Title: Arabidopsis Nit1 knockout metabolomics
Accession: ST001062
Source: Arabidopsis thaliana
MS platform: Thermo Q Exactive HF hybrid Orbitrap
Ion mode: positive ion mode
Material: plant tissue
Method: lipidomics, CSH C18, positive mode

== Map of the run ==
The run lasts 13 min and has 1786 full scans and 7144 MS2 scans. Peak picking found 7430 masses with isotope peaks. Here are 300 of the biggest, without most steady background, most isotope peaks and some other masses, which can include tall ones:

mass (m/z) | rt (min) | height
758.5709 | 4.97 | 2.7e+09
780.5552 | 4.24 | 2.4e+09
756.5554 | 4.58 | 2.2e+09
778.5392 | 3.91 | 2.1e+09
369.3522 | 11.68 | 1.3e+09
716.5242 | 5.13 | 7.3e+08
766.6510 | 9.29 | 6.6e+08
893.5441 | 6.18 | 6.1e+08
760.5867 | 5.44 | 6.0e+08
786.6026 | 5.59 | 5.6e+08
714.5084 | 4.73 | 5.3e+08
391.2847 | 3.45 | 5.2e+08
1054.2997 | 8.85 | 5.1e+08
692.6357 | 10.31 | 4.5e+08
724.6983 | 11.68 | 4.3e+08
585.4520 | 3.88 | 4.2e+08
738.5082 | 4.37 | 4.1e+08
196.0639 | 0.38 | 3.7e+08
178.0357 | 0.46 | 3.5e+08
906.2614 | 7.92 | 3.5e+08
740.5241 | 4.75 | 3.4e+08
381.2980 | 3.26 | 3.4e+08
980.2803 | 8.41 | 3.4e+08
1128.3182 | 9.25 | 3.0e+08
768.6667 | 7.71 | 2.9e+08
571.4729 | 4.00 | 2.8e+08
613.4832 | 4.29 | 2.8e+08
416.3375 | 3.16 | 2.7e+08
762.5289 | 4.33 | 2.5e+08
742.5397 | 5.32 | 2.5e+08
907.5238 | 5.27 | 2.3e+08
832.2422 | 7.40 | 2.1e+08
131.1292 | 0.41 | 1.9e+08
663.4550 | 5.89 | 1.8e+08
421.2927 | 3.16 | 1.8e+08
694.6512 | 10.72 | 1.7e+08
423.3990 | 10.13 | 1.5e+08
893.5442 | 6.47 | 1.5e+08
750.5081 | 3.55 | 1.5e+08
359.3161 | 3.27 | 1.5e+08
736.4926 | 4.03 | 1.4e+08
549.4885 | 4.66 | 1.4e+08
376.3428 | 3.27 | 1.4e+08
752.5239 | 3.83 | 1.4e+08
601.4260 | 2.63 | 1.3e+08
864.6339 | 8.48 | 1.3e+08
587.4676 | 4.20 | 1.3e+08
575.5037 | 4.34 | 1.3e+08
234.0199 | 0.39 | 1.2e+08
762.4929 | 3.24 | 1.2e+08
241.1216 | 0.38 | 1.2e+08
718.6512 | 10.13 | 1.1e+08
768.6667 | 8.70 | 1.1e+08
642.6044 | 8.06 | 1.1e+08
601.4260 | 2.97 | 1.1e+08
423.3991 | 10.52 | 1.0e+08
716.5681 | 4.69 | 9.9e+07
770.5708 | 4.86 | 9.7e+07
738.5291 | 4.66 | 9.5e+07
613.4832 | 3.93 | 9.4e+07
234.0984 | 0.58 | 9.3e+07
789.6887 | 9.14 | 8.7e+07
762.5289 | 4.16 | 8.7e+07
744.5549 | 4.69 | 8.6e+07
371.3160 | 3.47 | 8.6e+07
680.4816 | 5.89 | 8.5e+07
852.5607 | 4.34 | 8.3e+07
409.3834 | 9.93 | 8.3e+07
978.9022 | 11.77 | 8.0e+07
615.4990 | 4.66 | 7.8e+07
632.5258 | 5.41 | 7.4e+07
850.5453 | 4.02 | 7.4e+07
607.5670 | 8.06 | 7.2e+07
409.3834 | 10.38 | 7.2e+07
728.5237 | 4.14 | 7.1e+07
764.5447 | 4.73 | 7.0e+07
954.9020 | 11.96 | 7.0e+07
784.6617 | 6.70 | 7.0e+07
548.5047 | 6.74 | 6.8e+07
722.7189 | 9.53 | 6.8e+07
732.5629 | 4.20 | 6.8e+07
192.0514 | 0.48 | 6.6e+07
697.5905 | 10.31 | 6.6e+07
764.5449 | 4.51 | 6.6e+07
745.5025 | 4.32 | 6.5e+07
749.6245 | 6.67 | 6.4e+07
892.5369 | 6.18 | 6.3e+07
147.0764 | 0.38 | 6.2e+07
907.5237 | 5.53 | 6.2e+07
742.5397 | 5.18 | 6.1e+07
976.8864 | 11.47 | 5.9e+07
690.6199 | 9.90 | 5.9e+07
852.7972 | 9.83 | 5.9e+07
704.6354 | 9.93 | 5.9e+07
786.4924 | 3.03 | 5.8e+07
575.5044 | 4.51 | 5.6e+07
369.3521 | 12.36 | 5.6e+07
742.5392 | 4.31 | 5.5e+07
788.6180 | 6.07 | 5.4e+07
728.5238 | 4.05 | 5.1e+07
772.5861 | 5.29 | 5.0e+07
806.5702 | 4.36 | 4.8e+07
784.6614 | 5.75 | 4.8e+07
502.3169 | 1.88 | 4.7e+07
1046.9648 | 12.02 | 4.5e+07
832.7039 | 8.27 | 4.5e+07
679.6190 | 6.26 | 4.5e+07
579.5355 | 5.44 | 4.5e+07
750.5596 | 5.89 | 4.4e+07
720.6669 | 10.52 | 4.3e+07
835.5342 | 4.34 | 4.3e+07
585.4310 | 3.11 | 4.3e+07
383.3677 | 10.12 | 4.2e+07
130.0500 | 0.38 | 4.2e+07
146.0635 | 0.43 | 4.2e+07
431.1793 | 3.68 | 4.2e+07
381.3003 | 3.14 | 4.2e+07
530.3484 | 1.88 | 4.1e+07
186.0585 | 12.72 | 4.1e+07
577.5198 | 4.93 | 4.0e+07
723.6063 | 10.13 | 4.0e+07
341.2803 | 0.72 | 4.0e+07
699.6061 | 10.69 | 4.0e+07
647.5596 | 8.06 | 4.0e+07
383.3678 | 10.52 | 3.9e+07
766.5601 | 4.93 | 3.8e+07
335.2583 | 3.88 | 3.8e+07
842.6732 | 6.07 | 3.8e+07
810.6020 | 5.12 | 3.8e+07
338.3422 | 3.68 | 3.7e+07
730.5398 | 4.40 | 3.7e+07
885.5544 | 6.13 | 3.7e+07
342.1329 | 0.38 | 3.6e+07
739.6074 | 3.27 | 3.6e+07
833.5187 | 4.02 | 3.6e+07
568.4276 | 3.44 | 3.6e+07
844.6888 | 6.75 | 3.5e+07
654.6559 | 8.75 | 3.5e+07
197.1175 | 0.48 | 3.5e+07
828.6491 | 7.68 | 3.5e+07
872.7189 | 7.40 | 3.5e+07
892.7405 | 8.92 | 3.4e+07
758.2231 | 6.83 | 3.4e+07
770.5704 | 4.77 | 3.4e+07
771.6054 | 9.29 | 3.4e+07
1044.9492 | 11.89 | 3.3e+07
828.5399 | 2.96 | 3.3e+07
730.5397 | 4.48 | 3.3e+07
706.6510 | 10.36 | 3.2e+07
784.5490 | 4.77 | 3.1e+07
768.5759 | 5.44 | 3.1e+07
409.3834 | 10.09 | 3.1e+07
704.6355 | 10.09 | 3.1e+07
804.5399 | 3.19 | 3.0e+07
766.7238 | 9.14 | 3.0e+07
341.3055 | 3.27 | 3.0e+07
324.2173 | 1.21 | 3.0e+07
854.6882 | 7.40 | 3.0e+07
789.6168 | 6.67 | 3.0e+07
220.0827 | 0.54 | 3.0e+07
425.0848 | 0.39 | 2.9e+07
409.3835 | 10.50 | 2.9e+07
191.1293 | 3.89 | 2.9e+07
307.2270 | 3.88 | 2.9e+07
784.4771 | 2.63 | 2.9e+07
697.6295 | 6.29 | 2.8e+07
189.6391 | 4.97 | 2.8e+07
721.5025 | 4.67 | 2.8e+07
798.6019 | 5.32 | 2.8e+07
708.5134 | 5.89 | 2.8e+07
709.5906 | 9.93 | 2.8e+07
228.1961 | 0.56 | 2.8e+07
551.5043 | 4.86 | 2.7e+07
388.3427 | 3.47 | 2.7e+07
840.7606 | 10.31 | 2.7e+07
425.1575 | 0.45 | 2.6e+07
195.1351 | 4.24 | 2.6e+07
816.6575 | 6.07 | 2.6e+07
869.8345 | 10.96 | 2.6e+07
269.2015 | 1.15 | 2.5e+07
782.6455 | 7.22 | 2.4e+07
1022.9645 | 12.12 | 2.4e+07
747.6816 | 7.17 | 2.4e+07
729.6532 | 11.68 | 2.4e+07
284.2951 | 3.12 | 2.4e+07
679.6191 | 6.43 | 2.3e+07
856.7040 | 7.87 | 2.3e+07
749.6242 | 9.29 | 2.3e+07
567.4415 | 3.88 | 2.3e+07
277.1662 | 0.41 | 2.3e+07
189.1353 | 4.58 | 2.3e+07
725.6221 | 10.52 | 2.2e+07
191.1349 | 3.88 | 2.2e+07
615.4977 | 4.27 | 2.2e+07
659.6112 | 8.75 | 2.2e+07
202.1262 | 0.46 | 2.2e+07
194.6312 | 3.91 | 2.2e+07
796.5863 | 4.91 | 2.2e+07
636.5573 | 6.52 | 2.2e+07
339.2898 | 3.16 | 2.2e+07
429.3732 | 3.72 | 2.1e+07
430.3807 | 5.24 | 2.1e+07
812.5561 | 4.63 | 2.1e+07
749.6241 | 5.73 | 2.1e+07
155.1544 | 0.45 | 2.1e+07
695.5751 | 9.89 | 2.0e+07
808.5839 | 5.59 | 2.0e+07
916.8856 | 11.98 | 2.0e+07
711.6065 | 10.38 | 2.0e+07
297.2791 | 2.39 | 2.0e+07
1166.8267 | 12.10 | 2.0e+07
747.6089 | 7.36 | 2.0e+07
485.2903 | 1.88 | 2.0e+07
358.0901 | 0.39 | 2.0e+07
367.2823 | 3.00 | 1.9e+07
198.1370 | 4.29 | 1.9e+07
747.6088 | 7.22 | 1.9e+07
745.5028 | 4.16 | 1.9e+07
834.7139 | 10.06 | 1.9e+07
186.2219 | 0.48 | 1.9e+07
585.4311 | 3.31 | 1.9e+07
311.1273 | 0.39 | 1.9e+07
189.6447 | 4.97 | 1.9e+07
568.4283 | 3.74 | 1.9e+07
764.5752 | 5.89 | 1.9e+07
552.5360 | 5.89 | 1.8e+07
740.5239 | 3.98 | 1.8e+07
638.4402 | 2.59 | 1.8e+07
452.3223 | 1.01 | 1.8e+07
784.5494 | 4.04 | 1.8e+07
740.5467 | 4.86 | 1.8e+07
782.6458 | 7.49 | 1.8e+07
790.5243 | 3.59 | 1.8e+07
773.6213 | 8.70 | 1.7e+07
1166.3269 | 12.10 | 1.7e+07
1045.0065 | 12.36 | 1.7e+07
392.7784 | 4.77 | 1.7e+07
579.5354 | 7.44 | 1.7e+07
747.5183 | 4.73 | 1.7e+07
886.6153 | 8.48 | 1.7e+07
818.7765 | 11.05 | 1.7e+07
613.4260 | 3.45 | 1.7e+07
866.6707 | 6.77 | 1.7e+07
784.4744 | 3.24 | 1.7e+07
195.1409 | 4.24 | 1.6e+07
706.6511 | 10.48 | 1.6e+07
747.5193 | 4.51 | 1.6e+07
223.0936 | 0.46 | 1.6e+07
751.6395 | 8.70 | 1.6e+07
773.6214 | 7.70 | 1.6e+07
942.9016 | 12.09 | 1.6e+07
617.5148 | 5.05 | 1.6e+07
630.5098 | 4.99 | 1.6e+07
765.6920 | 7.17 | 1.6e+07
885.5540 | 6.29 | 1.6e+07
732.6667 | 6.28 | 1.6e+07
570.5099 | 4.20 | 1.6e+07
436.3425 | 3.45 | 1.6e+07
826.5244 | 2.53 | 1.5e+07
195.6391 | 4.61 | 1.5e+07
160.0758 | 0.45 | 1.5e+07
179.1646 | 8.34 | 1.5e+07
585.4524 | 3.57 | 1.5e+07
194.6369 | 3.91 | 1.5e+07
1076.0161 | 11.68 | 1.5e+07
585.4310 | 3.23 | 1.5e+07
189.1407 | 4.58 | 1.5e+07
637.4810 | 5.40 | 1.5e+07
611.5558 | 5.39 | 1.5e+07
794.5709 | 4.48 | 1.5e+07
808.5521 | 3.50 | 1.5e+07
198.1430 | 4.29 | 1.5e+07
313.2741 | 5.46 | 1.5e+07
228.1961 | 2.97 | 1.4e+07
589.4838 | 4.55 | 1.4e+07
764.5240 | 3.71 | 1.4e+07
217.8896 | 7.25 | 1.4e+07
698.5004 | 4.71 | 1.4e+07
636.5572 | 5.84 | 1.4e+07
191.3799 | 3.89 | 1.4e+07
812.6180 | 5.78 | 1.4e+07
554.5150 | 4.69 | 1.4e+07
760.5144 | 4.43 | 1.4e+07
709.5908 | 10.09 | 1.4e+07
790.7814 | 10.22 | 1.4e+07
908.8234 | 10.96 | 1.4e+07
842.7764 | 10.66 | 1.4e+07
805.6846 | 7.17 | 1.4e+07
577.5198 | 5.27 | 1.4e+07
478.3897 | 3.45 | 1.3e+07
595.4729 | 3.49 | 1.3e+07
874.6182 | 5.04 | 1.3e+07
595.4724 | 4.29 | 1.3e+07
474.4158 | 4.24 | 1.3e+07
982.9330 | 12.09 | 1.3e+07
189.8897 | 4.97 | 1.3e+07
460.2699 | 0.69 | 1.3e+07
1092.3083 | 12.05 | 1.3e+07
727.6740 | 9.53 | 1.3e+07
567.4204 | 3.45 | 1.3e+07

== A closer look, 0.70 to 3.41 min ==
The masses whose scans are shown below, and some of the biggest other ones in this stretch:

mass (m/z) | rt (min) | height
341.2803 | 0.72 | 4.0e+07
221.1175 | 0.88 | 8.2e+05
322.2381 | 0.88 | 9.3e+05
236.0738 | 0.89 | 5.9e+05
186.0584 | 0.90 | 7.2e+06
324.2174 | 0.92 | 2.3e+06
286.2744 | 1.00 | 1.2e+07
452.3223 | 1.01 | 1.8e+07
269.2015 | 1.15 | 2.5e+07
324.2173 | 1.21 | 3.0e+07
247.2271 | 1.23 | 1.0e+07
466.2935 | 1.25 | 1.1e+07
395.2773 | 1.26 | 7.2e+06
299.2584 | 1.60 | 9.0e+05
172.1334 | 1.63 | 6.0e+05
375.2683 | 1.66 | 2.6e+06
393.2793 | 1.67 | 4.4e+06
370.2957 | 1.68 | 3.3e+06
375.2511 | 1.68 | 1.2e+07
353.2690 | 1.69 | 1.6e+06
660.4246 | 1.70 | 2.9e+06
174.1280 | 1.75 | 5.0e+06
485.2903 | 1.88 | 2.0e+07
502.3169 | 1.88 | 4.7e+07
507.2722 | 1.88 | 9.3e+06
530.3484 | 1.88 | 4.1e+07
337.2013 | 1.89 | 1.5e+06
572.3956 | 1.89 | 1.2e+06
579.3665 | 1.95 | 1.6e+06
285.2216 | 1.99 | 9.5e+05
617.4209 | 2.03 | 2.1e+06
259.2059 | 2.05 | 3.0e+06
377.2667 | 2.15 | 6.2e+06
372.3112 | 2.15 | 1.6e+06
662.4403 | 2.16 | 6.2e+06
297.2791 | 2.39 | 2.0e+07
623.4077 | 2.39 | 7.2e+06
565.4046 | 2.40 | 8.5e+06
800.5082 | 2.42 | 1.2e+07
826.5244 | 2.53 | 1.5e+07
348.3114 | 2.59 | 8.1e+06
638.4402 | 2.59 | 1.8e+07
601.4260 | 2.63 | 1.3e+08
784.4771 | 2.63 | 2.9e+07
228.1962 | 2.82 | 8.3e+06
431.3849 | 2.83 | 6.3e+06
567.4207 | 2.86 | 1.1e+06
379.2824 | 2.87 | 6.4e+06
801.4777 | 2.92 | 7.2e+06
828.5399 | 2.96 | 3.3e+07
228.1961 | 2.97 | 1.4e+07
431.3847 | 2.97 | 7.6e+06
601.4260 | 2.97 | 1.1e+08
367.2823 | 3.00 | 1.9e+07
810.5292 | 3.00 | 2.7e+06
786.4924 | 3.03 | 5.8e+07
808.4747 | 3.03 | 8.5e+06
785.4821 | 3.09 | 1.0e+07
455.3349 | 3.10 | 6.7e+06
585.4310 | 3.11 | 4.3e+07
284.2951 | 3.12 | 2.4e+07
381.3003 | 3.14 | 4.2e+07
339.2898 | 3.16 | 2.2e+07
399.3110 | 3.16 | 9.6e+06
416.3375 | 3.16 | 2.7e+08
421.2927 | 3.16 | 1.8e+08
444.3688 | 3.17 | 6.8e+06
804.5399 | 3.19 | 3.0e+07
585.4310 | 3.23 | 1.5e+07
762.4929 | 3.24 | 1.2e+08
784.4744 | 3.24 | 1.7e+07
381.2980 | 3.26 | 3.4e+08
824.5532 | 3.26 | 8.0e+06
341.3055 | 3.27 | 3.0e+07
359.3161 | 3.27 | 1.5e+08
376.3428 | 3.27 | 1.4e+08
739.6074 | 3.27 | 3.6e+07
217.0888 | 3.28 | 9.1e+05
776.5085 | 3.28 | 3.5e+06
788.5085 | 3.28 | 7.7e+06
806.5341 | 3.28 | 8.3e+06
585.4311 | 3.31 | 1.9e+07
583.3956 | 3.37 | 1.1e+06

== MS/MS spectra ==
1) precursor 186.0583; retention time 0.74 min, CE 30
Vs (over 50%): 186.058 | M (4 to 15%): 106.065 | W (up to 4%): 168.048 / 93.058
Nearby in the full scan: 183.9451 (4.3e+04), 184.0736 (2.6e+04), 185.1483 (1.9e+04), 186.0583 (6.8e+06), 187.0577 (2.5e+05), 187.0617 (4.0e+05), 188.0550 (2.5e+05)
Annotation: Best ion formula, uncertain: C8H12NO2S+. This spectrum alone may not be enough to confirm it. Estimated probability 0.68.
Assigned peaks: 93.058 C6H7N+•; 106.065 C7H8N+ (CH4O2S lost); 168.048 C8H10NOS+ (H2O lost); 186.058 C8H12NO2S+ (precursor)

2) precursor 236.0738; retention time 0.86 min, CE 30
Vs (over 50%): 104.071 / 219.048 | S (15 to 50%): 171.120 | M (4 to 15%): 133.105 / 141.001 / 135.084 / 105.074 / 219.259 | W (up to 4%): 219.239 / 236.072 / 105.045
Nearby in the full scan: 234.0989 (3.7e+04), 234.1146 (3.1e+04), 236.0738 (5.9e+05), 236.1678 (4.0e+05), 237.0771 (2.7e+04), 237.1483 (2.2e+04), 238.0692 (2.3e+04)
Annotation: Best ion formula, uncertain: C12H14NO2S+. Another ion of the same compound would help confirm this. Estimated probability 0.74.
Assigned peaks: 141.001 C6H5O2S+ (C6H9N lost); 219.048 C12H11O2S+ (NH3 lost); 236.072 C12H14NO2S+ (precursor)

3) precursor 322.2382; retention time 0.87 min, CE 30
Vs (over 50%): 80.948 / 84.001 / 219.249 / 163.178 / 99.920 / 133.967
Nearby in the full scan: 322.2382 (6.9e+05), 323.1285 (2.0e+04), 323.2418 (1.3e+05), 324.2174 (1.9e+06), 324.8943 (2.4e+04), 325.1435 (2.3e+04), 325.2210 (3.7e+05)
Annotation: Best ion formula, uncertain: C19H32NO3+. Some main peaks are unassigned, so the spectrum may be mixed.

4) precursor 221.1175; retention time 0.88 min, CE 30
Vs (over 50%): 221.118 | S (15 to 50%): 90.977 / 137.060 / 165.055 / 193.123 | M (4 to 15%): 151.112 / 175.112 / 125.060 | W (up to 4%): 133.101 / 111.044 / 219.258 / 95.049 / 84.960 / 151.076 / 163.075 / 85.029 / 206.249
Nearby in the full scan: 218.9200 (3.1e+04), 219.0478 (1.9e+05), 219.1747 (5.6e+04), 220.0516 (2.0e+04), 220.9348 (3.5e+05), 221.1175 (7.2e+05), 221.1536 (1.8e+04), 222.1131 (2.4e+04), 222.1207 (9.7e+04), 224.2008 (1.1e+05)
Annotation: The ion is C13H17O3+. Estimated probability 0.99.
Assigned peaks: 111.044 C6H7O2+; 125.060 C7H9O2+ (C6H8O lost); 133.101 C10H13+ (C3H4O3 lost); 137.060 C8H9O2+ (C5H8O lost); 151.112 C10H15O+ (C3H2O2 lost); 165.055 C9H9O3+ (C4H8 lost); 175.112 C12H15O+ (CH2O2 lost); 193.123 C12H17O2+ (CO lost); 221.118 C13H17O3+ (precursor)

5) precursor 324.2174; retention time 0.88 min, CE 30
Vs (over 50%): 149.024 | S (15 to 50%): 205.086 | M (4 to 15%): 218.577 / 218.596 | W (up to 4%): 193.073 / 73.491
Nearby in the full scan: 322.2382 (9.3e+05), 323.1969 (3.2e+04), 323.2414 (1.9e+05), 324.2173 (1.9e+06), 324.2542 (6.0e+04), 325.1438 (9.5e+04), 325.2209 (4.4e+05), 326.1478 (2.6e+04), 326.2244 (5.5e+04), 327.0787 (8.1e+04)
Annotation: The ion is C18H30NO4+. Estimated probability 0.92. Likely class: Benzene and substituted derivatives.
Assigned peaks: 149.024 C8H5O3+

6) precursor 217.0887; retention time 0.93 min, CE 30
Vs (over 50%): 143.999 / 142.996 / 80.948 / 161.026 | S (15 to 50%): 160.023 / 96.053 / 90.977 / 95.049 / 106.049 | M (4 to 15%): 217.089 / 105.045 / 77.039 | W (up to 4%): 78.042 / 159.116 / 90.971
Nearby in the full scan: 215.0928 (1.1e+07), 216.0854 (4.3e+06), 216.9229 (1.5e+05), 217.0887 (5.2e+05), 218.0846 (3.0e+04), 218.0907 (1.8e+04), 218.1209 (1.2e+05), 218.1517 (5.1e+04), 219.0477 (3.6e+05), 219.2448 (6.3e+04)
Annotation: Mass differences fit C4H8 to 161.026. By mass alone: 95.049 C6H7O+. No formula scored well. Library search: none.

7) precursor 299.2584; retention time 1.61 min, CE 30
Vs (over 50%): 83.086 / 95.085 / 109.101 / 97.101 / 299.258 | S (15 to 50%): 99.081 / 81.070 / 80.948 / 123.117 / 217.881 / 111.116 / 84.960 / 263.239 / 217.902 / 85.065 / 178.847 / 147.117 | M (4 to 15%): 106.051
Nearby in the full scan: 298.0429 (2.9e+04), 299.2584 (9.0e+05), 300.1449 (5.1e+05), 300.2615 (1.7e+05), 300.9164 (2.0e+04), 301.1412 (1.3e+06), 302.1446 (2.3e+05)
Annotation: The ion is C18H35O3+. Estimated probability 1.00.
Assigned peaks: 81.070 C6H9+; 83.086 C6H11+; 85.065 C5H9O+; 95.085 C7H11+; 97.101 C7H13+; 99.081 C6H11O+; 109.101 C8H13+; 111.116 C8H15+; 123.117 C9H15+; 147.117 C11H15+; 299.258 C18H35O3+ (precursor)

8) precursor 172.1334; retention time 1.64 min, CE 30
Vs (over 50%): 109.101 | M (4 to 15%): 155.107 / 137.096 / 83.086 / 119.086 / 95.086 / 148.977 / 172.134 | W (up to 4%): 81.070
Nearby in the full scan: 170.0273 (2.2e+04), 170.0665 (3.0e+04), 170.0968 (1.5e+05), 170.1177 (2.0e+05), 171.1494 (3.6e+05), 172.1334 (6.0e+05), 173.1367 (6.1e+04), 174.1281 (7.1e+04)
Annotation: The ion is C9H18NO2+. Estimated probability 1.00.
Assigned peaks: 83.086 C6H11+ (C3H7NO2 lost); 95.086 C7H11+ (C2H7NO2 lost); 109.101 C8H13+ (CH5NO2 lost); 119.086 C9H11+ (2 H2O + NH3 lost); 137.096 C9H13O+ (H2O + NH3 lost); 155.107 C9H15O2+ (NH3 lost); 172.134 C9H18NO2+ (precursor)

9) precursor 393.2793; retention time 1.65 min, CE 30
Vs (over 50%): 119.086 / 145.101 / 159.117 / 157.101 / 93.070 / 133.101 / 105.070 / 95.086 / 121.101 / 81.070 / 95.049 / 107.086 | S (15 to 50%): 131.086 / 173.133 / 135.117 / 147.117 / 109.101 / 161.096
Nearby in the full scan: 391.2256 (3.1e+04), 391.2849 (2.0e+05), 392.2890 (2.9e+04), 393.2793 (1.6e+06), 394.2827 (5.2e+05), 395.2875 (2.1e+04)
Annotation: The ion is C27H37O2+. Estimated probability 0.90. Likely class: Prenol lipids.
Assigned peaks: 81.070 C6H9+; 93.070 C7H9+; 95.049 C6H7O+; 95.086 C7H11+; 105.070 C8H9+; 107.086 C8H11+; 109.101 C8H13+; 119.086 C9H11+; 131.086 C10H11+; 133.101 C10H13+; 135.117 C10H15+; 145.101 C11H13+; 147.117 C11H15+; 157.101 C12H13+; 159.117 C12H15+; 161.096 C11H13O+; 173.133 C13H17+

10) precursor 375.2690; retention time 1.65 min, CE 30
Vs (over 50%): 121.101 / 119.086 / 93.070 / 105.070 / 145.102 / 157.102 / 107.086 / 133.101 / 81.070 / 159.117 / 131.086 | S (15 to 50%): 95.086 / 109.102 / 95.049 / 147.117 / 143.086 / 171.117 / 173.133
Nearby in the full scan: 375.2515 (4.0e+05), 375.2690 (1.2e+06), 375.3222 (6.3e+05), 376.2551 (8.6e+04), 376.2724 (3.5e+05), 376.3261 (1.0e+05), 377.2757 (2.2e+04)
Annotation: Best ion formula, uncertain: C27H35O+. Estimated probability 0.74.
Assigned peaks: 81.070 C6H9+; 93.070 C7H9+; 95.049 C6H7O+; 95.086 C7H11+; 105.070 C8H9+; 107.086 C8H11+; 109.102 C8H13+; 119.086 C9H11+; 131.086 C10H11+; 133.101 C10H13+; 143.086 C11H11+; 145.102 C11H13+; 147.117 C11H15+; 157.102 C12H13+; 159.117 C12H15+; 171.117 C13H15+; 173.133 C13H17+

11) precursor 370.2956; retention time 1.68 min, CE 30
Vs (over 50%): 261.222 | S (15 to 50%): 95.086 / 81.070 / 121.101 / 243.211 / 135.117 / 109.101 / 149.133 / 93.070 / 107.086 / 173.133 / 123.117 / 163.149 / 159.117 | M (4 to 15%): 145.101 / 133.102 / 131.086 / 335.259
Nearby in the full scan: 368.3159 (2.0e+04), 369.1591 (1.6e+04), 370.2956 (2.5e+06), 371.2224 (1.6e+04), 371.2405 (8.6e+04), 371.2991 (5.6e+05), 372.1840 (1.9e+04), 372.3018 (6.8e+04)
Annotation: [M+NH4]+ of C21H36O4. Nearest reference: MG 18:3; the fit is partial. Belongs to monoacylglycerol.
Assigned peaks: 81.070 C6H9+; 93.070 C7H9+; 95.086 C7H11+; 107.086 C8H11+; 109.101 C8H13+; 123.117 C9H15+; 131.086 C10H11+; 133.102 C10H13+; 135.117 C10H15+; 145.101 C11H13+; 149.133 C11H17+; 159.117 C12H15+; 163.149 C12H19+; 173.133 C13H17+; 243.211 C18H27+; 261.222 C18H29O+

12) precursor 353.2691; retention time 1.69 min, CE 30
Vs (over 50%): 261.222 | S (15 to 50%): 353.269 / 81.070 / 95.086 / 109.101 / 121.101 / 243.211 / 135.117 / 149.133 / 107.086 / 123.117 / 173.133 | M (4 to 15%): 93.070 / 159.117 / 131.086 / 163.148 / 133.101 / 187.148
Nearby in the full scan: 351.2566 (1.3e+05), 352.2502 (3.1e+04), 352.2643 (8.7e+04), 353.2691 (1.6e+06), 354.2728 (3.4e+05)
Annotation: Elutes with scan 11, and the two masses fit one molecule, C21H36O4, as [M+NH4]+ there and [M+H]+ here. A weak lead: MG 18:3, C21H36O4, [M+H]+. Estimated probability 0.57.
Assigned peaks: 81.070 C6H9+; 93.070 C7H9+; 95.086 C7H11+; 107.086 C8H11+; 109.101 C8H13+; 123.117 C9H15+; 131.086 C10H11+; 133.101 C10H13+; 135.117 C10H15+; 149.133 C11H17+; 159.117 C12H15+; 163.148 C12H19+; 173.133 C13H17+; 187.148 C14H19+; 243.211 C18H27+; 261.222 C18H29O+ (C3H8O3 lost); 353.269 C21H37O4+ (precursor)

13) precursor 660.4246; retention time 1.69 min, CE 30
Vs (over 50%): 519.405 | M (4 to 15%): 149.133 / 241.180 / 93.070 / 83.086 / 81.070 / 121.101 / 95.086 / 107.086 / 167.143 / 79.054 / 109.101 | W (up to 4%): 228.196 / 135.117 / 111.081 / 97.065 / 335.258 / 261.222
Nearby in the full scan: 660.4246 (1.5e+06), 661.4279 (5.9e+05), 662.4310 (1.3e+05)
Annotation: The ion is C34H63NO9P+. Estimated probability 0.92. Likely class: Glycerophospholipids.
Assigned peaks: 79.054 C6H7+; 81.070 C6H9+; 83.086 C6H11+; 93.070 C7H9+; 95.086 C7H11+; 107.086 C8H11+; 109.101 C8H13+; 149.133 C11H17+; 167.143 C11H19O+; 241.180 C14H25O3+; 519.405 C32H55O5+

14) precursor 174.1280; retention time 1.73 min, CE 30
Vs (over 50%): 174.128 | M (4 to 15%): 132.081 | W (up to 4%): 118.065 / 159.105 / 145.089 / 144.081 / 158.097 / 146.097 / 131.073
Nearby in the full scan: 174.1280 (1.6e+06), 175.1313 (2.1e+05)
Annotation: Putatively 2,2,4-Trimethyl-1,2-dihydroquinoline (C12H15N, [M+H]+): CC1=CC(C)(C)Nc2ccccc21. Compound class: Quinolines and derivatives.
Assigned peaks: 118.065 C8H8N+ (C4H8 lost); 132.081 C9H10N+ (C3H6 lost); 144.081 C10H10N+ (C2H6 lost); 145.089 C10H11N+•; 158.097 C11H12N+ (CH4 lost); 159.105 C11H13N+•; 174.128 C12H16N+ (precursor)

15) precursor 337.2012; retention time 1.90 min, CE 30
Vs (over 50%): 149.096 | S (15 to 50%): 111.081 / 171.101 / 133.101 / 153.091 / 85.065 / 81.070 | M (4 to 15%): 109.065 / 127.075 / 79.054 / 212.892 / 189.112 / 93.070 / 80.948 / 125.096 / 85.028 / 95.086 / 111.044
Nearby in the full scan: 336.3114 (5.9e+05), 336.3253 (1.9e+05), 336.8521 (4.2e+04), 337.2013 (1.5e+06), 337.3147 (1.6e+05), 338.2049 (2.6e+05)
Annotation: Likely formula C19H28O5 ([M+H]+, ion C19H29O5+). Estimated probability 0.90.
Assigned peaks: 79.054 C6H7+; 81.070 C6H9+; 85.028 C4H5O2+; 85.065 C5H9O+; 93.070 C7H9+; 95.086 C7H11+; 109.065 C7H9O+; 111.044 C6H7O2+; 111.081 C7H11O+; 125.096 C8H13O+; 127.075 C7H11O2+; 133.101 C10H13+; 149.096 C10H13O+; 153.091 C9H13O2+; 171.101 C9H15O3+; 189.112 C9H17O4+

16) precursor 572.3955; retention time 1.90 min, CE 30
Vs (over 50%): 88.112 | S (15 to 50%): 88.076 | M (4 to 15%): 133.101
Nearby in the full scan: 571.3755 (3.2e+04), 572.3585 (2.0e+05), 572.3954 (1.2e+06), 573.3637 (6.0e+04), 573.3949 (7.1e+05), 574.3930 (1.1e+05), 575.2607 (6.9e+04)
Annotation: Precursor ion composition C34H54NO6+; no structure assigned.
Assigned peaks: 133.101 C10H13+

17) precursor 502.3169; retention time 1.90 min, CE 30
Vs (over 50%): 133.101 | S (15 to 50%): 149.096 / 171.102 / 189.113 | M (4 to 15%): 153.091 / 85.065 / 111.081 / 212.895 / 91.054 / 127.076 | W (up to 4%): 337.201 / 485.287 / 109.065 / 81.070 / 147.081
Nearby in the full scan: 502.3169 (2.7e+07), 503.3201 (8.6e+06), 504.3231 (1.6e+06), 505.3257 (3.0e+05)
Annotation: [M+NH4]+ of C29H40O6; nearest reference c1cc(CCC)ccc1C1OC(C(O)CO)C2OC(c3ccc(CCC)cc3)OC(CCC)C2O1, or a close isomer. Belongs to Benzenoids / Benzene and substituted derivatives.
Assigned peaks: 85.065 C5H9O+; 91.054 C7H7+; 109.065 C7H9O+; 133.101 C10H13+; 147.081 C10H11O+; 149.096 C10H13O+; 153.091 C9H13O2+; 171.102 C9H15O3+; 189.113 C9H17O4+

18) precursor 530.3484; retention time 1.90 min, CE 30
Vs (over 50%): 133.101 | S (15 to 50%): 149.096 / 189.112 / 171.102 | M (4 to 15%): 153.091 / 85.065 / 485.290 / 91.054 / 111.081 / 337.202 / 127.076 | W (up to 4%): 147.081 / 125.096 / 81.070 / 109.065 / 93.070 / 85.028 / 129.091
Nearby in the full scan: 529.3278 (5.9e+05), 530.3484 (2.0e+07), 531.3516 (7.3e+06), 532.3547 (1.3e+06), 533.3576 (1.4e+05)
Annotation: The ion is C31H48NO6+. Estimated probability 0.97. Likely class: Benzene and substituted derivatives.
Assigned peaks: 85.065 C5H9O+; 91.054 C7H7+; 111.081 C7H11O+; 127.076 C7H11O2+; 133.101 C10H13+; 149.096 C10H13O+; 153.091 C9H13O2+; 171.102 C9H15O3+; 189.112 C9H17O4+; 337.202 C19H29O5+; 485.290 C29H41O6+ (C2H7N lost)

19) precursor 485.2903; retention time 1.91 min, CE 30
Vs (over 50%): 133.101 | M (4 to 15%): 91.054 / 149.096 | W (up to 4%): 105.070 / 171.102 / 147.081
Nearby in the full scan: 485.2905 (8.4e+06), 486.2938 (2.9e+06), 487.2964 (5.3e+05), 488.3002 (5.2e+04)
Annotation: Comes out with scan 17, and together they fit one molecule, C29H40O6, as [M+NH4]+ there and [M+H]+ here. [M+H]+ of C29H40O6; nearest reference CCCc1ccc(C2OC(C(O)CO)C3OC(c4ccc(CCC)cc4)OC(CCC)C3O2)cc1, or a close isomer. Belongs to Benzenoids / Benzene and substituted derivatives.
Assigned peaks: 91.054 C7H7+; 105.070 C8H9+; 133.101 C10H13+; 147.081 C10H11O+; 149.096 C10H13O+

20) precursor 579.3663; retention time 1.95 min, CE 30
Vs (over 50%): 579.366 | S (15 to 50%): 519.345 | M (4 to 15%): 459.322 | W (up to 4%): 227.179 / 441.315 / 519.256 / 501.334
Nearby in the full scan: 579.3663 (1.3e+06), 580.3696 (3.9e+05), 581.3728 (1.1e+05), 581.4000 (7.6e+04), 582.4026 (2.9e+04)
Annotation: Likely formula C34H52O6 ([M+Na]+, ion C34H52NaO6+). Estimated probability 0.99.
Assigned peaks: 227.179 C17H23+; 441.315 C32H41O+; 519.345 C32H48NaO4+ (C2H4O2 lost); 579.366 C34H52NaO6+ (precursor)
Possible structures for C34H52O6 [M+Na]+ (probability): 0.22 CC(=O)OC1C=C2C(CCC(OC(C)=O)C2(C)C)C2(C=O)CCC3(C)C(C(C)CC=CC(C)(C)O)CCC3(C)C12; 0.78 other

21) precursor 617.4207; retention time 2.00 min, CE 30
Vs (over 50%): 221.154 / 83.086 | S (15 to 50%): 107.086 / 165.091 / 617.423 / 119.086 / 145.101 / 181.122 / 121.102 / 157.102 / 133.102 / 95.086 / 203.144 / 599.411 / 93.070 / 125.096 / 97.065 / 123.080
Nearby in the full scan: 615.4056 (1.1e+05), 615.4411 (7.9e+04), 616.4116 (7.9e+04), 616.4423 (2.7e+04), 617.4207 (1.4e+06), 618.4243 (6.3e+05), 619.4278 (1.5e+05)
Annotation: Likely formula C40H56O5 ([M+H]+, ion C40H57O5+). Estimated probability 0.87. Likely class: Prenol lipids.
Assigned peaks: 83.086 C6H11+; 93.070 C7H9+; 95.086 C7H11+; 97.065 C6H9O+; 107.086 C8H11+; 119.086 C9H11+; 123.080 C8H11O+; 125.096 C8H13O+; 133.102 C10H13+; 145.101 C11H13+; 157.102 C12H13+; 165.091 C10H13O2+; 181.122 C11H17O2+; 203.144 C14H19O+; 221.154 C14H21O2+; 599.411 C40H55O4+ (H2O lost); 617.423 C40H57O5+ (precursor)

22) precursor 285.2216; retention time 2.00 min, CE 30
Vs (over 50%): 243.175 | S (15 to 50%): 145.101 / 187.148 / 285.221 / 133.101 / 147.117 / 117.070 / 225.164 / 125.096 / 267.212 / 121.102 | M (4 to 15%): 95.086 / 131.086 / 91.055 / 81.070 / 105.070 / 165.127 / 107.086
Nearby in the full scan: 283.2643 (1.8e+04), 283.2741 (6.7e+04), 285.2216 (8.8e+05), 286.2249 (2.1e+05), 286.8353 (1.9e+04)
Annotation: The ion is C20H29O+. Estimated probability 0.99. Likely class: Prenol lipids.
Assigned peaks: 81.070 C6H9+; 91.055 C7H7+; 95.086 C7H11+; 105.070 C8H9+; 107.086 C8H11+; 117.070 C9H9+; 125.096 C8H13O+; 131.086 C10H11+; 133.101 C10H13+; 145.101 C11H13+; 147.117 C11H15+; 165.127 C11H17O+; 187.148 C14H19+ (C6H10O lost); 225.164 C17H21+ (C3H8O lost); 243.175 C17H23O+ (C3H6 lost); 267.212 C20H27+ (H2O lost); 285.221 C20H29O+ (precursor)

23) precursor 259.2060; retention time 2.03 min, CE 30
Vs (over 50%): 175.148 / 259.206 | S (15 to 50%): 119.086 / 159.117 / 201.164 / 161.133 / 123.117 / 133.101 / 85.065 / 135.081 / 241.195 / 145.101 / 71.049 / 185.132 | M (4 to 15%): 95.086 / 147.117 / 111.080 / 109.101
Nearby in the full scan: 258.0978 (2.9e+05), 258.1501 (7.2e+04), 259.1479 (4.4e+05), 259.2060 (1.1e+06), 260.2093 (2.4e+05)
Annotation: The ion is C18H27O+. Estimated probability 1.00. Likely class: Prenol lipids.
Assigned peaks: 71.049 C4H7O+; 85.065 C5H9O+; 95.086 C7H11+; 109.101 C8H13+; 111.080 C7H11O+; 119.086 C9H11+; 123.117 C9H15+; 133.101 C10H13+; 135.081 C9H11O+; 145.101 C11H13+; 147.117 C11H15+; 159.117 C12H15+; 161.133 C12H17+ (C6H10O lost); 175.148 C13H19+ (C5H8O lost); 185.132 C14H17+ (C4H10O lost); 201.164 C15H21+ (C3H6O lost); 241.195 C18H25+ (H2O lost); 259.206 C18H27O+ (precursor)

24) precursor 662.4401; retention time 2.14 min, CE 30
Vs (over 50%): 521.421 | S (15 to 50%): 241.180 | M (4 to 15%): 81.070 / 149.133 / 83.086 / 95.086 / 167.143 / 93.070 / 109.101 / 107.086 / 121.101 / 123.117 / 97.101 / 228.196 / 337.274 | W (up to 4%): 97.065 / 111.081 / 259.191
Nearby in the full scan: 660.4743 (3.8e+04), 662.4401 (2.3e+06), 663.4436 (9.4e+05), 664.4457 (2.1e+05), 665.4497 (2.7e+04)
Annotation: The ion is C34H65NO9P+. Estimated probability 0.97. Likely class: Glycerophospholipids.
Assigned peaks: 81.070 C6H9+; 83.086 C6H11+; 93.070 C7H9+; 95.086 C7H11+; 97.101 C7H13+; 107.086 C8H11+; 109.101 C8H13+; 123.117 C9H15+; 149.133 C11H17+; 167.143 C11H19O+; 228.196 C13H26NO2+; 241.180 C14H25O3+; 337.274 C21H37O3+; 521.421 C32H57O5+

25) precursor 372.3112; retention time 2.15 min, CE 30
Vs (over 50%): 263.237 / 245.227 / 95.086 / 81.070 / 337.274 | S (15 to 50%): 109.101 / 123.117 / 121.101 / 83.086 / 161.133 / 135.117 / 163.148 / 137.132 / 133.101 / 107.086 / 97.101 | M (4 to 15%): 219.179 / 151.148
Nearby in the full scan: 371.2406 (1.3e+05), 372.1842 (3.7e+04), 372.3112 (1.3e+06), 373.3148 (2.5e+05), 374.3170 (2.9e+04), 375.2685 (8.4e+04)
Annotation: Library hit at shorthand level: MG 18:2 | C21H38O4 | [M+NH4]+. Double-bond position and branching are not determined. Compound class: monoacylglycerol.
Assigned peaks: 81.070 C6H9+; 83.086 C6H11+; 95.086 C7H11+; 97.101 C7H13+; 107.086 C8H11+; 109.101 C8H13+; 123.117 C9H15+; 133.101 C10H13+; 135.117 C10H15+; 137.132 C10H17+; 151.148 C11H19+; 161.133 C12H17+; 163.148 C12H19+; 245.227 C18H29+; 263.237 C18H31O+; 337.274 C21H37O3+ (H2O + NH3 lost)

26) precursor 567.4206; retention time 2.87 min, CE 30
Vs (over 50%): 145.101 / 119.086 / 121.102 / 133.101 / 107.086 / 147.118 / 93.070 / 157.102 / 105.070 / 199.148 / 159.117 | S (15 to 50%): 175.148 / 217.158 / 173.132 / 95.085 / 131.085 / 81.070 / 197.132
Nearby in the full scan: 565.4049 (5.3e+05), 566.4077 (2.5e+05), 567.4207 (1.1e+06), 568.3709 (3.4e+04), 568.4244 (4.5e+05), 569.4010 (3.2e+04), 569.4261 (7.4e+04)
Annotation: Likely formula C40H54O2 ([M+H]+, ion C40H55O2+). Estimated probability 0.83. Likely class: Prenol lipids.
Assigned peaks: 81.070 C6H9+; 93.070 C7H9+; 95.085 C7H11+; 105.070 C8H9+; 107.086 C8H11+; 119.086 C9H11+; 131.085 C10H11+; 133.101 C10H13+; 145.101 C11H13+; 147.118 C11H15+; 157.102 C12H13+; 159.117 C12H15+; 173.132 C13H17+; 175.148 C13H19+; 199.148 C15H19+; 217.158 C15H21O+

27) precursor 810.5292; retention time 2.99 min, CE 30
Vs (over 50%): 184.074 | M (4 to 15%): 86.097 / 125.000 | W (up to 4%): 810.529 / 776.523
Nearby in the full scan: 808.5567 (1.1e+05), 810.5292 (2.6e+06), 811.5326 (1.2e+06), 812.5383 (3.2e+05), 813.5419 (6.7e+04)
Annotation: Likely formula C44H76NO10P ([M+H]+, ion C44H77NO10P+). Estimated probability 0.89. Likely class: Glycerophospholipids.
Assigned peaks: 86.097 C5H12N+; 125.000 C2H6O4P+; 184.074 C5H15NO4P+; 810.529 C44H77NO10P+ (precursor)
Possible structures (probability): 0.04 CCCCCCCCCCCCCCCC(=O)OCC(COP(=O)([O-])OCC[N+](C)(C)C)OC(=O)CCCC=CCC1C=CC(=O)C1=CC1OC1CCCCC as [M+H]+; 0.03 CCCCCC=CC=CC(=O)CCCCCCCC(=O)OC(COC(=O)CCCCCCCCc1oc(CCC)c(C)c1C)COP(=O)(O)OCC[N+](C)(C)C as [M+H]+; 0.03 CCC=CCC(O)C=CC=CCCCCCCCC(=O)OC(COC(=O)CCCCCCCCc1oc(CCC)c(C)c1C)COP(=O)(O)OCC[N+](C)(C)C as [M+H]+; 0.03 CCC=CCC(O)C=CC=CCCCCCCCC(=O)OCC(COP(=O)(O)OCC[N+](C)(C)C)OC(=O)CCCCCCCCc1oc(CCC)c(C)c1C as [M+H]+; 0.87 other

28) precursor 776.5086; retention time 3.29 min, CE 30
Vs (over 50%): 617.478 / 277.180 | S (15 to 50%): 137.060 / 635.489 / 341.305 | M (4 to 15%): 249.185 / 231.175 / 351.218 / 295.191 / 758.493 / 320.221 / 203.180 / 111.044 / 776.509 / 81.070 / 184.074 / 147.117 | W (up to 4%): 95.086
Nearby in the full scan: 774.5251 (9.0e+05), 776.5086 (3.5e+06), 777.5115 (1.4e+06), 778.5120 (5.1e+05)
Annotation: Best ion formula, uncertain: C40H75NO11P+. Estimated probability 0.77. Likely class: Glycerophospholipids.
Assigned peaks: 81.070 C6H9+; 111.044 C6H7O2+; 137.060 C8H9O2+; 147.117 C11H15+; 184.074 C5H15NO4P+; 203.180 C15H23+; 231.175 C16H23O+; 249.185 C16H25O2+; 277.180 C17H25O3+; 295.191 C17H27O4+; 341.305 C21H41O3+; 351.218 C20H31O5+; 617.478 C38H65O6+; 635.489 C38H67O7+; 776.509 C40H75NO11P+ (precursor)

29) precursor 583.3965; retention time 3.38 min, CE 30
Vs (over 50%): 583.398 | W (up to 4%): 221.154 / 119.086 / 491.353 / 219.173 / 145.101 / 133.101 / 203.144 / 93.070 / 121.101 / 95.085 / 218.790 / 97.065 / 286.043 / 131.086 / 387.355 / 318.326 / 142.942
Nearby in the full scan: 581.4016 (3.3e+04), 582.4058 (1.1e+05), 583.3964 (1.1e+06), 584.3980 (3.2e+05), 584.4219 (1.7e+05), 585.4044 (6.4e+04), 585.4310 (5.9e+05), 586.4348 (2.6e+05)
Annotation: By mass alone: 133.101 C10H13+, 131.086 C10H11+, 119.086 C9H11+, 97.065 C6H9O+, 95.085 C7H11+, 93.070 C7H9+. No formula scored well. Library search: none.

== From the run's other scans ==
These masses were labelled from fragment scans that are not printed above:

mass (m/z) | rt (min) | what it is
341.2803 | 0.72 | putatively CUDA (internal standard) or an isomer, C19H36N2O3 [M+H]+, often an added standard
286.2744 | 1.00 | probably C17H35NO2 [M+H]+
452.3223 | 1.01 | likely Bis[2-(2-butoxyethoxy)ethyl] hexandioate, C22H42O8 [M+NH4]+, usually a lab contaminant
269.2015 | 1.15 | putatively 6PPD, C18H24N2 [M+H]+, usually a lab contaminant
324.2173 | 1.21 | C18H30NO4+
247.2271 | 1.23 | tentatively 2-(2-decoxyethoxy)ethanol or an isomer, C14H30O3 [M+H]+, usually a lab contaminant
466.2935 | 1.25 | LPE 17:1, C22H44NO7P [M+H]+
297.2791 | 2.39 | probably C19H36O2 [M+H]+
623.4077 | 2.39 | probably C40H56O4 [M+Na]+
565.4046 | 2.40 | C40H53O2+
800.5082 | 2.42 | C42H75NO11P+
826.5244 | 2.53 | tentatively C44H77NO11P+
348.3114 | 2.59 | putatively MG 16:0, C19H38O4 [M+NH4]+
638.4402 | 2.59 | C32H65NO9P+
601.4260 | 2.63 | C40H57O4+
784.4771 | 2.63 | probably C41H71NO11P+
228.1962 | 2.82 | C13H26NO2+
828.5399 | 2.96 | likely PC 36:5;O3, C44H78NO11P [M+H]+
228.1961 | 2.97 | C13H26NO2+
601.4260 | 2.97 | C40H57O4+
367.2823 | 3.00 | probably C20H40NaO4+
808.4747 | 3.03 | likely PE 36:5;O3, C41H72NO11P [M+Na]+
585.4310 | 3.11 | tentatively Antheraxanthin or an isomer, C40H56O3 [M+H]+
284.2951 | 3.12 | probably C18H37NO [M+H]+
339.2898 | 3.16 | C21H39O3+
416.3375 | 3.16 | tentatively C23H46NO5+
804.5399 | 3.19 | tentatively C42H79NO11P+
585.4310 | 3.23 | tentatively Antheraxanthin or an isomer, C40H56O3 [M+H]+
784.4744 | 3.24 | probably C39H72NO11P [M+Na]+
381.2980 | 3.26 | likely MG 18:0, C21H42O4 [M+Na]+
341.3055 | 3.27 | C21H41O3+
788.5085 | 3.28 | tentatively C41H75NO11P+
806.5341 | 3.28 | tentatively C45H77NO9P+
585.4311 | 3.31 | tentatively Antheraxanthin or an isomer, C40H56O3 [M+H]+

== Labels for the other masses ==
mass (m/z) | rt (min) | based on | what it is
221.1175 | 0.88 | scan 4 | C13H17O3+
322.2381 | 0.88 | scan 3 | tentatively C19H32NO3+ (the spectrum may be mixed)
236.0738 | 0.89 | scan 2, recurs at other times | tentatively C12H14NO2S+ (perhaps background, or a peak's tail)
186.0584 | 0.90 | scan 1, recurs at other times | tentatively C8H12NO2S+ (perhaps background, or a peak's tail)
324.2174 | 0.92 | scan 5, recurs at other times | C18H30NO4+ (perhaps background, or a peak's tail)
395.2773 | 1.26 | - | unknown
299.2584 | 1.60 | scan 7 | C18H35O3+
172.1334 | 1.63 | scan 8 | C9H18NO2+
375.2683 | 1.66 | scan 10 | tentatively C27H35O+
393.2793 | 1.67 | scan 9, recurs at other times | C27H37O2+ (perhaps background, or a peak's tail)
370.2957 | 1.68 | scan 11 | tentatively MG 18:3 or an isomer, C21H36O4 [M+NH4]+
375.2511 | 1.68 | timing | probably [M+Na]+ of the molecule that gives 370.2957 (tentatively MG 18:3 or an isomer)
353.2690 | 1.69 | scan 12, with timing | probably [M+H]+ of the molecule that gives 370.2957 (tentatively MG 18:3 or an isomer)
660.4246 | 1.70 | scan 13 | C34H63NO9P+
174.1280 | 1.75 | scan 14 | putatively 2,2,4-Trimethyl-1,2-dihydroquinoline, C12H15N [M+H]+, usually a lab contaminant
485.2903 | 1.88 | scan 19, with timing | probably [M+H]+ of the molecule that gives 502.3169 (C29H40O6)
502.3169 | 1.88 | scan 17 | tentatively CCCc1ccc(C2OC(C(O)CO)C3OC(c4ccc(CCC)cc4)OC(CCC)C3O2)cc1 or an isomer, C29H40O6 [M+NH4]+
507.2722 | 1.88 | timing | probably [M+Na]+ of the molecule that gives 502.3169 (C29H40O6)
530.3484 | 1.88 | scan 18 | C31H48NO6+
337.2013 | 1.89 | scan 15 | probably C19H28O5 [M+H]+
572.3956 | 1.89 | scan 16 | C34H54NO6+
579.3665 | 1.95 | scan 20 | probably C34H52O6 [M+Na]+
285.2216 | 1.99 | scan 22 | C20H29O+
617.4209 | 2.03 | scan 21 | probably C40H56O5 [M+H]+
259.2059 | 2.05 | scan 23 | C18H27O+
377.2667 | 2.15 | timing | probably [M+Na]+ of the molecule that gives 372.3112 (putatively MG 18:2)
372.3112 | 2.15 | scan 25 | putatively MG 18:2, C21H38O4 [M+NH4]+
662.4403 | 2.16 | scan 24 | C34H65NO9P+
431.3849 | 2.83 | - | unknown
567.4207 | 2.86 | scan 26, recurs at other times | probably C40H54O2 [M+H]+ (perhaps background, or a peak's tail)
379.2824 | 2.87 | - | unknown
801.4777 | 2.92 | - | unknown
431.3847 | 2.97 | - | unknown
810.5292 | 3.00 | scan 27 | probably C44H76NO10P [M+H]+
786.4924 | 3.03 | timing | probably [M+H]+ of the molecule that gives 808.4747 (likely PE 36:5;O3)
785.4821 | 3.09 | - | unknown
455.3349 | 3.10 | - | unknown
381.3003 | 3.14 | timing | probably [M+H-H2O]+ of the molecule that gives 416.3375 (tentatively C23H42O5)
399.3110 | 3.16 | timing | probably [M+H]+ of the molecule that gives 416.3375 (tentatively C23H42O5)
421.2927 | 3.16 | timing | probably [M+Na]+ of the molecule that gives 416.3375 (tentatively C23H42O5)
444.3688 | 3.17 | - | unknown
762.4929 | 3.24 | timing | probably [M+H]+ of the molecule that gives 784.4744 (C39H72NO11P)
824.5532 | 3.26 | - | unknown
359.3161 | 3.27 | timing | probably [M+H]+ of the molecule that gives 381.2980 (likely MG 18:0)
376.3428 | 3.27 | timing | probably [M+NH4]+ of the molecule that gives 381.2980 (likely MG 18:0)
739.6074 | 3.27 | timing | probably [2M+Na]+ of the molecule that gives 381.2980 (likely MG 18:0)
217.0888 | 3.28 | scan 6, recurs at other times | unknown (perhaps background, or a peak's tail)
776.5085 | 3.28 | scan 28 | tentatively C40H75NO11P+
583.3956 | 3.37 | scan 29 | unknown

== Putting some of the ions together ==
- At 1.68 min, 3 masses probably come from one molecule, tentatively MG 18:3 or an isomer (C21H36O4): 370.2957 [M+NH4]+, 353.2690 [M+H]+ and 375.2511 [M+Na]+.
- At 1.88 min, 3 masses probably come from one molecule, tentatively CCCc1ccc(C2OC(C(O)CO)C3OC(c4ccc(CCC)cc4)OC(CCC)C3O2)cc1 or an isomer (C29H40O6): 502.3169 [M+NH4]+, 485.2903 [M+H]+ and 507.2722 [M+Na]+.
- At 2.15 min, 2 masses probably come from one molecule, putatively MG 18:2 (C21H38O4): 372.3112 [M+NH4]+ and 377.2667 [M+Na]+.
- At 3.03 min, 2 masses probably come from one molecule, likely PE 36:5;O3 (C41H72NO11P): 808.4747 [M+Na]+ and 786.4924 [M+H]+.
- At 3.16 min, 4 masses probably come from one molecule, C23H42O5: 416.3375 [M+NH4]+, 399.3110 [M+H]+, 421.2927 [M+Na]+ and 381.3003 [M+H-H2O]+.
- At 3.24 min, 2 masses probably come from one molecule, C39H72NO11P: 784.4744 [M+Na]+ and 762.4929 [M+H]+.
- At 3.26 min, 4 masses probably come from one molecule, likely MG 18:0 (C21H42O4): 381.2980 [M+Na]+, 359.3161 [M+H]+, 376.3428 [M+NH4]+ and 739.6074 [2M+Na]+.